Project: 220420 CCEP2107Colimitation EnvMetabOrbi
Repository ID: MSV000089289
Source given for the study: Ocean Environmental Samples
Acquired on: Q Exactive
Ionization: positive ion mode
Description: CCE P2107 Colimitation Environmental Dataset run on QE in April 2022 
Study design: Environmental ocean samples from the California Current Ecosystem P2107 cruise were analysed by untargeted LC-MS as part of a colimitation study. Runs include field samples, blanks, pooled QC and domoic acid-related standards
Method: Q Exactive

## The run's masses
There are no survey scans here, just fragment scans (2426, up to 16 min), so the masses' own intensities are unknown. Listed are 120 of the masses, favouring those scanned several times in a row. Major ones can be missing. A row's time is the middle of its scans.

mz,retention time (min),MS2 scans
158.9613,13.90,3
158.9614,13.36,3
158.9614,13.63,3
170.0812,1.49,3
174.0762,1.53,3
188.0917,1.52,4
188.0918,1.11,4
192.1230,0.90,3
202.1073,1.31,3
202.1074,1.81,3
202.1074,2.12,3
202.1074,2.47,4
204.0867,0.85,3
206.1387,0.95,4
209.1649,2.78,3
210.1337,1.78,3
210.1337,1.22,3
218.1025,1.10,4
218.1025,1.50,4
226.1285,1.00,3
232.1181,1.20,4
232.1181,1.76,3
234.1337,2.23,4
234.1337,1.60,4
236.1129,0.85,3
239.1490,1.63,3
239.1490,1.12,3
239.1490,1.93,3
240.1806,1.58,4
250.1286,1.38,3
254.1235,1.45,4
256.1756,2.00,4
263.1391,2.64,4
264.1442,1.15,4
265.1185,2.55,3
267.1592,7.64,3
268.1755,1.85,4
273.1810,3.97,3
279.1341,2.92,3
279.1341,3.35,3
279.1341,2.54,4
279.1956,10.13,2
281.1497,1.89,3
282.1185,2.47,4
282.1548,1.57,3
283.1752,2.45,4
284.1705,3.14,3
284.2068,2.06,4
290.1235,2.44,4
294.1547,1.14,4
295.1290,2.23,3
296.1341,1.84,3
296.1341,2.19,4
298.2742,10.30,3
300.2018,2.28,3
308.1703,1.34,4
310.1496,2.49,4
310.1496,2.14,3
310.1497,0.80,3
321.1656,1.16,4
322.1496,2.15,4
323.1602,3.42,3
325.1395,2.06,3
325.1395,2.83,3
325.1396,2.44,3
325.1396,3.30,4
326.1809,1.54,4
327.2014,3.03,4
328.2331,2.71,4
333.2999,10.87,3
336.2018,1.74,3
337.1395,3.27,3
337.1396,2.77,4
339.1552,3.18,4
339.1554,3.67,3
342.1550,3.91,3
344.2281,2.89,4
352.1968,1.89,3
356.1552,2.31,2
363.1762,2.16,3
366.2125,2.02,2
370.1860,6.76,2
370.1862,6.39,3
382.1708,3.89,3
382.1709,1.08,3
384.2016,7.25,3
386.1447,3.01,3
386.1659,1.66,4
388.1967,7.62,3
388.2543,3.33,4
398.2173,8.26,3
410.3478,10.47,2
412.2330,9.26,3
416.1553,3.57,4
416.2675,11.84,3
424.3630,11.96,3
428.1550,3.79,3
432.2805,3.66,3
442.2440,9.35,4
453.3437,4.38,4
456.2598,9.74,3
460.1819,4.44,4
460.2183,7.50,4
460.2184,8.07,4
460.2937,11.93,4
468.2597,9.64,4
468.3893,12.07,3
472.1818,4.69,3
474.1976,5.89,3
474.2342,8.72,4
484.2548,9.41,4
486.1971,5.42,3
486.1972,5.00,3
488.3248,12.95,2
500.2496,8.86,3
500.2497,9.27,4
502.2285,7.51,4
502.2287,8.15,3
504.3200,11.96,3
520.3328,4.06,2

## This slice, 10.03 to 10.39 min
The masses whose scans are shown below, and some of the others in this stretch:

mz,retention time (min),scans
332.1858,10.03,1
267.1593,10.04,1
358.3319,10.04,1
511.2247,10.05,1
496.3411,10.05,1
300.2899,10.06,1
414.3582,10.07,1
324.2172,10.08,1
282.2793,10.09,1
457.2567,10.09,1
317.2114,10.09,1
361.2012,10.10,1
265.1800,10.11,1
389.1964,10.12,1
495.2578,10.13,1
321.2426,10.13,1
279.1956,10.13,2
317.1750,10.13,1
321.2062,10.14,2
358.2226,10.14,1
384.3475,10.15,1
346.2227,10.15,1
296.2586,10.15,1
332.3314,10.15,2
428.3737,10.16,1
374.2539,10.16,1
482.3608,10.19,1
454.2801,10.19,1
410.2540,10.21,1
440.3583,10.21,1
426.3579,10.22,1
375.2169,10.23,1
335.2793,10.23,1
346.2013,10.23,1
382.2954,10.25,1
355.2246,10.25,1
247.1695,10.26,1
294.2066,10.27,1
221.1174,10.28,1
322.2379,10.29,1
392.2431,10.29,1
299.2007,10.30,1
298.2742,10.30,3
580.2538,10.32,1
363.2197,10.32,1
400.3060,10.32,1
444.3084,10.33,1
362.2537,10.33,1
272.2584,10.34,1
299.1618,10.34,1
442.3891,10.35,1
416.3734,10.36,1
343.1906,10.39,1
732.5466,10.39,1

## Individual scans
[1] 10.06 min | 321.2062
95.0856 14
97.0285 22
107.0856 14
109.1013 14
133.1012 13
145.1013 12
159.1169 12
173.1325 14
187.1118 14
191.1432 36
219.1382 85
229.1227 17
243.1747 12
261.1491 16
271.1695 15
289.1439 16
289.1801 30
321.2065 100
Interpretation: The ion is C19H29O4+.
Annotated peaks:
321.2065 C19H29O4+ (precursor)
289.1801 C18H25O3+ loss of CH4O
271.1695 C18H23O2+
261.1491 C16H21O3+ loss of C3H8O
243.1747 C17H23O+ loss of C2H6O3
219.1382 C14H19O2+ loss of C5H10O2
191.1432 C13H19O+ loss of C6H10O3
187.1118 C13H15O+ loss of C6H14O3
173.1325 C13H17+ loss of C6H12O4
159.1169 C12H15+ loss of C7H14O4
145.1013 C11H13+ loss of C8H16O4
133.1012 C10H13+ loss of C9H16O4
109.1013 C8H13+
107.0856 C8H11+
97.0285 C5H5O2+
95.0856 C7H11+

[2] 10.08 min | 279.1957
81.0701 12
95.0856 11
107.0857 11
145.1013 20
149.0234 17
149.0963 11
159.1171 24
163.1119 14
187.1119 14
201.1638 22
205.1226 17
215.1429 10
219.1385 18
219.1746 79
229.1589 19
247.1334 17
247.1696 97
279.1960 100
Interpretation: The ion is C17H27O3+.
Annotated peaks:
279.1960 C17H27O3+ (precursor)
247.1696 C16H23O2+ loss of CH4O
229.1589 C16H21O+
219.1746 C15H23O+ loss of C2H4O2
219.1385 C14H19O2+ loss of C3H8O
215.1429 C15H19O+
205.1226 C13H17O2+ loss of C4H10O
201.1638 C15H21+ loss of C2H6O3
163.1119 C11H15O+ loss of C6H12O2
159.1171 C12H15+ loss of C5H12O3
149.0963 C10H13O+ loss of C7H14O2
145.1013 C11H13+ loss of C6H14O3
107.0857 C8H11+ loss of C9H16O3
95.0856 C7H11+ loss of C10H16O3
81.0701 C6H9+ loss of C11H18O3

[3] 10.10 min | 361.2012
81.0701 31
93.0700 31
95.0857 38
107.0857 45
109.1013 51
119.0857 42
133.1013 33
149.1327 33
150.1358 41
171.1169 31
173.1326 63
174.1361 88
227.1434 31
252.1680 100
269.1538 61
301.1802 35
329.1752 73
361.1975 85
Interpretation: The ion is C21H29O5+.
Annotated peaks:
361.1975 C21H29O5+ (precursor)
329.1752 C20H25O4+ loss of CH4O
301.1802 C19H25O3+ loss of C2H4O2
269.1538 C18H21O2+ loss of C3H8O3
227.1434 C16H19O+ loss of C5H10O4
173.1326 C13H17+ loss of C8H12O5
171.1169 C13H15+ loss of C8H14O5
149.1327 C11H17+
133.1013 C10H13+
119.0857 C9H11+
109.1013 C8H13+
107.0857 C8H11+
95.0857 C7H11+
93.0700 C7H9+
81.0701 C6H9+

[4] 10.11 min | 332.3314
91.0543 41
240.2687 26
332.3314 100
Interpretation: Benzyl-dimethyl-tetradecylammonium, CCCCCCCCCCCCCC[N+](C)(C)Cc1ccccc1 or a close isomer (C23H42N, [M]+). Likely class: Benzene and substituted derivatives.
Annotated peaks:
332.3314 C23H42N+ (precursor)
240.2687 C16H34N+ loss of C7H8
91.0543 C7H7+

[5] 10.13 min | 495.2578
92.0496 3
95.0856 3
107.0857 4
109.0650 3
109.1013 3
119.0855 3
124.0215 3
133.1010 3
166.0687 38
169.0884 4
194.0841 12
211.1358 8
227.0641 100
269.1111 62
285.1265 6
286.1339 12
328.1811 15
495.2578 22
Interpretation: Tentative composition C31H35N4S+.
Annotated peaks:
495.2578 C31H35N4S+ (precursor)
328.1811 C22H22N3+ loss of C9H13NS
286.1339 C19H16N3+
269.1111 C16H17N2S+
227.0641 C13H11N2S+
194.0841 C13H10N2+•
166.0687 C9H12NS+
107.0857 C8H11+

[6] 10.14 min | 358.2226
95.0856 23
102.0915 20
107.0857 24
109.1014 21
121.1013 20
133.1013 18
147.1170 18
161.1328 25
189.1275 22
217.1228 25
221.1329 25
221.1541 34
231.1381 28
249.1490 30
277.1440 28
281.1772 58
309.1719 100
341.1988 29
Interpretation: C18H32NO6+; most likely C18H28O6 as [M+NH4]+. No structure assigned.
Annotated peaks:
277.1440 C16H21O4+
249.1490 C15H21O3+
231.1381 C15H19O2+
221.1541 C14H21O2+ loss of C4H11NO4
189.1275 C13H17O+
161.1328 C12H17+ loss of C6H15NO6
147.1170 C11H15+
133.1013 C10H13+
121.1013 C9H13+
109.1014 C8H13+
107.0857 C8H11+
95.0856 C7H11+

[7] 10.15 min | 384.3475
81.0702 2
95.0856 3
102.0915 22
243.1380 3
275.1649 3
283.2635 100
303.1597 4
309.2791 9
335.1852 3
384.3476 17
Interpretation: Tentative composition C23H46NO3+.
Annotated peaks:
384.3476 C23H46NO3+ (precursor)
309.2791 C20H37O2+ loss of C3H9NO
283.2635 C18H35O2+ loss of C5H11NO
102.0915 C5H12NO+
Chance of each structure for C23H45NO3 [M+H]+:
2-[2-hydroxyethyl(methyl)amino]ethyl (Z)-octadec-9-enoate, CCCCCCCCC=CCCCCCCCC(=O)OCCN(C)CCO: 0.10
Serinolamide A, CCCCCCCCCCCCCC=CCCC(=O)N(C)C(CO)COC: 0.03
none of these: 0.87

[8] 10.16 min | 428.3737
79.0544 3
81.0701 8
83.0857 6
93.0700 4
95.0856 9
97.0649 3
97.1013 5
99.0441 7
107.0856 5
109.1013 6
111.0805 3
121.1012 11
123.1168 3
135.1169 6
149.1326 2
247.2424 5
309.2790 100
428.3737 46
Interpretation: C25H50NO4+; most likely C25H50NO4 as [M]+. No structure assigned.
Annotated peaks:
428.3737 C25H50NO4+ (precursor)
309.2790 C20H37O2+ loss of C5H13NO2
135.1169 C10H15+
121.1012 C9H13+
109.1013 C8H13+
107.0856 C8H11+
99.0441 C5H7O2+
97.1013 C7H13+
95.0856 C7H11+
93.0700 C7H9+
83.0857 C6H11+
81.0701 C6H9+

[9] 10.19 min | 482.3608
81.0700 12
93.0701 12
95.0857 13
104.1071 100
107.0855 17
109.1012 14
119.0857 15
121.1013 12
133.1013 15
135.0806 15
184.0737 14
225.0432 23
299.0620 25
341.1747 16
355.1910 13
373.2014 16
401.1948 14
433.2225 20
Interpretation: Probably PC O-16:0, C24H52NO6P, as [M+H]+. This scan alone may not settle the call.
Annotated peaks:
184.0737 C5H15NO4P+
135.0806 C9H11O+
133.1013 C10H13+
121.1013 C9H13+
119.0857 C9H11+
109.1012 C8H13+
107.0855 C8H11+
104.1071 C5H14NO+
95.0857 C7H11+
93.0701 C7H9+
81.0700 C6H9+

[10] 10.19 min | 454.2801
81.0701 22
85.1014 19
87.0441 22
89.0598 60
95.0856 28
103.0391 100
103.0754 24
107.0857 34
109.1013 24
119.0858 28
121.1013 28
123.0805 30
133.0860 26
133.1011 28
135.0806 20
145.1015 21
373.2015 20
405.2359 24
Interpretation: Tentative composition C24H40NO7+.
Annotated peaks:
373.2015 C22H29O5+
145.1015 C11H13+
135.0806 C9H11O+
133.1011 C10H13+
123.0805 C8H11O+
121.1013 C9H13+
119.0858 C9H11+
109.1013 C8H13+
107.0857 C8H11+
103.0754 C5H11O2+
103.0391 C4H7O3+
95.0856 C7H11+
87.0441 C4H7O2+
85.1014 C6H13+
81.0701 C6H9+

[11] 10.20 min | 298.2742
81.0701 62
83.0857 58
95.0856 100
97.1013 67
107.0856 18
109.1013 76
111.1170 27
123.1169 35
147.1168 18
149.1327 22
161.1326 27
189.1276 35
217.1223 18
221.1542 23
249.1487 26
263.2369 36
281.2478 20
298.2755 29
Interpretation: The ion is C18H36NO2+.
Annotated peaks:
298.2755 C18H36NO2+ (precursor)
281.2478 C18H33O2+ loss of NH3
263.2369 C18H31O+ loss of H2O + NH3
161.1326 C12H17+
149.1327 C11H17+
147.1168 C11H15+
123.1169 C9H15+ loss of C9H21NO2
111.1170 C8H15+ loss of C10H21NO2
109.1013 C8H13+ loss of C10H23NO2
107.0856 C8H11+
97.1013 C7H13+
95.0856 C7H11+
83.0857 C6H11+
81.0701 C6H9+

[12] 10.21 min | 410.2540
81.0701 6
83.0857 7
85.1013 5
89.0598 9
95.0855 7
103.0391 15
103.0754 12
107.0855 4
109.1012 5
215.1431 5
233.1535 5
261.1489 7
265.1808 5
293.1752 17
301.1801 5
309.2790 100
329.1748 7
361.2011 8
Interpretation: Tentative composition C22H36NO6+. Some main peaks are unassigned, so the spectrum may be mixed.

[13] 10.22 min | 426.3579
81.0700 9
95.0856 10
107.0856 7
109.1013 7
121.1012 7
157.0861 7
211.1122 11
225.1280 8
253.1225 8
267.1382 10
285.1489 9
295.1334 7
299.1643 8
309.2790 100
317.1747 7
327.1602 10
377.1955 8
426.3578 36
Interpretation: The ion is C25H48NO4+. This scan alone may not settle the call.
Annotated peaks:
426.3578 C25H48NO4+ (precursor)
309.2790 C20H37O2+ loss of C5H11NO2
157.0861 C8H13O3+
121.1012 C9H13+
109.1013 C8H13+
107.0856 C8H11+
95.0856 C7H11+
81.0700 C6H9+

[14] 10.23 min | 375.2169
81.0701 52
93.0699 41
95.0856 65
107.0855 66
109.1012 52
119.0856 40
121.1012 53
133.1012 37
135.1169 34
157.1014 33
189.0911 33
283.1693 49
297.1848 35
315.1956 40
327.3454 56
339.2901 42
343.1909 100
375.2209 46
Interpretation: The ion is C22H31O5+.
Annotated peaks:
375.2209 C22H31O5+ (precursor)
343.1909 C21H27O4+ loss of CH4O
315.1956 C20H27O3+ loss of C2H4O2
297.1848 C20H25O2+ loss of C2H6O3
283.1693 C19H23O2+ loss of C3H8O3
189.0911 C12H13O2+ loss of C10H18O3
157.1014 C12H13+
135.1169 C10H15+
133.1012 C10H13+
121.1012 C9H13+
119.0856 C9H11+
109.1012 C8H13+
107.0855 C8H11+
95.0856 C7H11+
93.0699 C7H9+
81.0701 C6H9+

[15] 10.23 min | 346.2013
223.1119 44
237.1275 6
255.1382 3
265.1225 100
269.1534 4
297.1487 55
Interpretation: C20H28NO4+; most likely C20H24O4 as [M+NH4]+. No structure assigned.
Annotated peaks:
297.1487 C19H21O3+
269.1534 C18H21O2+ loss of C2H7NO2
265.1225 C18H17O2+
237.1275 C17H17O+

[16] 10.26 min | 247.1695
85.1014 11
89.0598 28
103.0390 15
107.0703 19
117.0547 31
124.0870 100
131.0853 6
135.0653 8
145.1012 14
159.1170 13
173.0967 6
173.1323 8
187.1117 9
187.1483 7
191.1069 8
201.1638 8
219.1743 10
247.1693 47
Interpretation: The ion is C16H23O2+.

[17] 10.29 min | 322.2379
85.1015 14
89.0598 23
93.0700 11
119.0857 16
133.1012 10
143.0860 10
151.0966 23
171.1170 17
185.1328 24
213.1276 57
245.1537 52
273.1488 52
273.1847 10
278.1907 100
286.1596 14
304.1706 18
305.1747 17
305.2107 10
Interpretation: C19H32NO3+; most likely C19H28O3 as [M+NH4]+. No structure assigned. Some main peaks are unassigned, so the spectrum may be mixed.

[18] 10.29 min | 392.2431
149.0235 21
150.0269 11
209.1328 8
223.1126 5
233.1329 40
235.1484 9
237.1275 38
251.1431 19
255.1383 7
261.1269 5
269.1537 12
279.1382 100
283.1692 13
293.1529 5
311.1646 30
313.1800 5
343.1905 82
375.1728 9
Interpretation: C22H34NO5+; most likely C22H30O5 as [M+NH4]+. No structure assigned.
Annotated peaks:
343.1905 C21H27O4+
313.1800 C20H25O3+
311.1646 C20H23O3+
293.1529 C20H21O2+
283.1692 C19H23O2+
279.1382 C19H19O2+
261.1269 C19H17O+
209.1328 C16H17+
149.0235 C8H5O3+

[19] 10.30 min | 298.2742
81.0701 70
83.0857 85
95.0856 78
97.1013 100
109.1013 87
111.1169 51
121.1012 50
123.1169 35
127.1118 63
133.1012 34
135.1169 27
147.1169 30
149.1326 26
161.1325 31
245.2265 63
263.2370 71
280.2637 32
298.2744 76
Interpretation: The ion is C18H36NO2+. Likely class: Fatty Acyls.
Annotated peaks:
298.2744 C18H36NO2+ (precursor)
280.2637 C18H34NO+ loss of H2O
263.2370 C18H31O+ loss of H2O + NH3
245.2265 C18H29+ loss of 2 H2O + NH3
161.1325 C12H17+
149.1326 C11H17+
147.1169 C11H15+
135.1169 C10H15+
133.1012 C10H13+
127.1118 C8H15O+ loss of C10H21NO
123.1169 C9H15+ loss of C9H21NO2
121.1012 C9H13+
111.1169 C8H15+ loss of C10H21NO2
109.1013 C8H13+ loss of C10H23NO2
97.1013 C7H13+
95.0856 C7H11+
83.0857 C6H11+
81.0701 C6H9+

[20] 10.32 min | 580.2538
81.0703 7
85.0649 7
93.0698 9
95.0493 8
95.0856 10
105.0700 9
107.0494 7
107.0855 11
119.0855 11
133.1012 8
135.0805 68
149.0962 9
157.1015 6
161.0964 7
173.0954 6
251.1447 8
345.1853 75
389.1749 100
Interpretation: Formula candidates: C32H38NO9+, score 0.51. Under C32H38NO9+: fragment formulas: 389.1749 C25H25O4+, 345.1853 C24H25O2+, 173.0954 C12H13O+, 161.0964 C11H13O+, 157.1015 C12H13+, 149.0962 C10H13O+, 135.0805 C9H11O+, 133.1012 C10H13+, 119.0855 C9H11+, 107.0855 C8H11+, 107.0494 C7H7O+, 105.0700 C8H9+, 95.0856 C7H11+, 95.0493 C6H7O+, 93.0698 C7H9+, 85.0649 C5H9O+, 81.0703 C6H9+.

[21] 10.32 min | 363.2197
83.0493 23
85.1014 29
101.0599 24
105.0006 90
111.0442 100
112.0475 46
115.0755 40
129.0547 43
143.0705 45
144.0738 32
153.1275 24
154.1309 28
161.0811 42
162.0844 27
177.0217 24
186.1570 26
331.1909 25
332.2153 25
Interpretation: C18H35O5S+; most likely C18H34O5S as [M+H]+. No structure assigned. This scan alone may not settle the call.
Annotated peaks:
177.0217 C6H9O4S+ loss of C12H26O
161.0811 C7H13O4+
153.1275 C10H17O+
143.0705 C7H11O3+
129.0547 C6H9O3+
115.0755 C6H11O2+
111.0442 C6H7O2+
105.0006 C3H5O2S+
101.0599 C5H9O2+
85.1014 C6H13+
83.0493 C5H7O+

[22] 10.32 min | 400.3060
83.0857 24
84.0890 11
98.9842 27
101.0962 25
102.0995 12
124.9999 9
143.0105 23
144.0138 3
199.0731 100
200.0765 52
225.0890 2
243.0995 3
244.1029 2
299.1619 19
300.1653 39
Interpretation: The ion is C22H42NO5+. This scan alone may not settle the call. Some main peaks are unassigned, so the spectrum may be mixed.

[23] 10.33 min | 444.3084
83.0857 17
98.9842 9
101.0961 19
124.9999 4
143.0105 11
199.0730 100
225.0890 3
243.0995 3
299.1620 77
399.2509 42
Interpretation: C20H47NO7P+; most likely C20H43O7P as [M+NH4]+. No structure assigned.
Annotated peaks:
399.2509 C18H40O7P+ loss of C2H7N
299.1620 C12H28O6P+ loss of C8H19NO
199.0730 C6H16O5P+
143.0105 C2H8O5P+
101.0961 C6H13O+
98.9842 H4O4P+
83.0857 C6H11+
Chance of each structure for C20H43O7P [M+NH4]+:
CCCCCCOCCOP(=O)(OCCOCCCC)OCCOCCCC (in silico): 0.10
none of these: 0.90

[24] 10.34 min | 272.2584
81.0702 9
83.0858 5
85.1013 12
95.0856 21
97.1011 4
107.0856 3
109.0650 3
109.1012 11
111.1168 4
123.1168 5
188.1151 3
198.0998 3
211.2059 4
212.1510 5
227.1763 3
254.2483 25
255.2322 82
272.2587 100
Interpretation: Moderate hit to Myristoyl Ethanolamide, CCCCCCCCCCCCCC(=O)NCCO; C16H33NO2 as [M+H]+. The formula is firmer than the structure. Lipid shorthand: NAE 14:0. Chain, branch and double-bond positions are not determined.
Annotated peaks:
272.2587 C16H34NO2+ (precursor)
255.2322 C16H31O2+ loss of NH3
254.2483 C16H32NO+ loss of H2O
211.2059 C14H27O+ loss of C2H7NO
123.1168 C9H15+
111.1168 C8H15+ loss of C8H19NO2
109.1012 C8H13+
97.1011 C7H13+ loss of C9H21NO2
95.0856 C7H11+
85.1013 C6H13+ loss of C10H21NO2
83.0858 C6H11+ loss of C10H23NO2
81.0702 C6H9+

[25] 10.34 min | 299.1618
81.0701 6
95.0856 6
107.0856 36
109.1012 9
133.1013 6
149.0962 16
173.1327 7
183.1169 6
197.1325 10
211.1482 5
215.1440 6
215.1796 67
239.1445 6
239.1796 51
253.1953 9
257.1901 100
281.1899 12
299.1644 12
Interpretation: Tentative composition C12H28O6P+. This spectrum alone may not be enough to confirm it. Some main peaks are unassigned, so the spectrum may be mixed.

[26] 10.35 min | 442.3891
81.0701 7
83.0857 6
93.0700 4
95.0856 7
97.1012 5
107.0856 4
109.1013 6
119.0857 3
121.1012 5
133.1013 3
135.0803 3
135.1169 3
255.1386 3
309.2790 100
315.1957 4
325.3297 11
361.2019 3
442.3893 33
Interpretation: Tentative composition C26H52NO4+.
Annotated peaks:
442.3893 C26H52NO4+ (precursor)
309.2790 C20H37O2+ loss of C6H15NO2
121.1012 C9H13+
109.1013 C8H13+
107.0856 C8H11+
97.1012 C7H13+
95.0856 C7H11+
83.0857 C6H11+
81.0701 C6H9+

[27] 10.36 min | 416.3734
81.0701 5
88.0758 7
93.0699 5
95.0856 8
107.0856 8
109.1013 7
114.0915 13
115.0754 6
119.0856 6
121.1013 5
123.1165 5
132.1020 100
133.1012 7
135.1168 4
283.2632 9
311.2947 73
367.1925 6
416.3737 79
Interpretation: [M+H]+ of C24H49NO4; a weak lead is CCCCCCCCCCCCCCCCCC(=O)OCCN(CCO)CCO or something close to it.
Annotated peaks:
416.3737 C24H50NO4+ (precursor)
311.2947 C20H39O2+ loss of C4H11NO2
283.2632 C18H35O2+ loss of C6H15NO2
135.1168 C10H15+
133.1012 C10H13+
132.1020 C6H14NO2+
123.1165 C9H15+
121.1013 C9H13+
119.0856 C9H11+
115.0754 C6H11O2+
114.0915 C6H12NO+
109.1013 C8H13+
107.0856 C8H11+
95.0856 C7H11+
93.0699 C7H9+
88.0758 C4H10NO+
81.0701 C6H9+

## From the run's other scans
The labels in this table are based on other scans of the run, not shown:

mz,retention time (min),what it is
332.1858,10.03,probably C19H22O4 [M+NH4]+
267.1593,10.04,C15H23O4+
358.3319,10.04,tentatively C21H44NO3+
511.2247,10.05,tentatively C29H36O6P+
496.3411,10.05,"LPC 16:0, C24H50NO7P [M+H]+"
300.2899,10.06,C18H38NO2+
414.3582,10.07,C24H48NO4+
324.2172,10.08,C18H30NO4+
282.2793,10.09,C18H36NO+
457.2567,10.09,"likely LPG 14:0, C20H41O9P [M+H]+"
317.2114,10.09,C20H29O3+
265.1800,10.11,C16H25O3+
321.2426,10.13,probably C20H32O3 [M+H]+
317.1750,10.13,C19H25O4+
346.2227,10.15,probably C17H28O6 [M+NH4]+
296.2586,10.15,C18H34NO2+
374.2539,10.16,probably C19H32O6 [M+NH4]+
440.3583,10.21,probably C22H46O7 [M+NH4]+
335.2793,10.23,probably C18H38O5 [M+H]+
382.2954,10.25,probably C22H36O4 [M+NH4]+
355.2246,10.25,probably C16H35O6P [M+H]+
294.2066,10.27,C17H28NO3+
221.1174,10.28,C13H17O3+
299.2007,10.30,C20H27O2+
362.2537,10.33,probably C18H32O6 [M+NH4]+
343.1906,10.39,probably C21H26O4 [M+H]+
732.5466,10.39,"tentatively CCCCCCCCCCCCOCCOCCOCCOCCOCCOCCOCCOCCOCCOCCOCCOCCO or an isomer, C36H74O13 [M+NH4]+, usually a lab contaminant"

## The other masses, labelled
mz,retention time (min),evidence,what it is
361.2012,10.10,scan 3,C21H29O5+
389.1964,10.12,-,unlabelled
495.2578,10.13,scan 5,tentatively C31H35N4S+
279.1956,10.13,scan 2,C17H27O3+
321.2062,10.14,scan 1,C19H29O4+
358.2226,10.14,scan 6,probably C18H28O6 [M+NH4]+
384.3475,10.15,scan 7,tentatively C23H46NO3+
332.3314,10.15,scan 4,"Benzyl-dimethyl-tetradecylammonium or an isomer, C23H42N [M]+, usually a lab contaminant"
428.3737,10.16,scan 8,probably C25H50NO4 [M]+
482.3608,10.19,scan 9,"likely PC O-16:0, C24H52NO6P [M+H]+"
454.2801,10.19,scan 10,tentatively C24H40NO7+
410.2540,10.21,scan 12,tentatively C22H36NO6+ (the spectrum may be mixed)
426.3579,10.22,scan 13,probably C25H48NO4+
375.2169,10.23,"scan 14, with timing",probably [M+H]+ of the molecule that gives 392.2431 (C22H30O5)
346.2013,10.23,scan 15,probably C20H24O4 [M+NH4]+
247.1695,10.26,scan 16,probably C16H23O2+
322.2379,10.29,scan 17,probably C19H28O3 [M+NH4]+ (the spectrum may be mixed)
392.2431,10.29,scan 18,probably C22H30O5 [M+NH4]+
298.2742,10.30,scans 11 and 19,C18H36NO2+
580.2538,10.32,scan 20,unlabelled
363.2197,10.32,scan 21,probably C18H34O5S [M+H]+
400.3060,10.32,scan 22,probably C22H42NO5+ (the spectrum may be mixed)
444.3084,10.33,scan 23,probably C20H43O7P [M+NH4]+
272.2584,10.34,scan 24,"tentatively Myristoyl Ethanolamide or an isomer, C16H33NO2 [M+H]+"
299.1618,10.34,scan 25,tentatively C12H28O6P+ (the spectrum may be mixed)
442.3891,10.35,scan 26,tentatively C26H52NO4+
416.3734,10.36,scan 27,"tentatively CCCCCCCCCCCCCCCCCC(=O)OCCN(CCO)CCO or an isomer, C24H49NO4 [M+H]+, usually a lab contaminant"

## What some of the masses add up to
- At 10.29 min, 2 masses probably come from one molecule, C22H30O5: 392.2431 [M+NH4]+ and 375.2169 [M+H]+.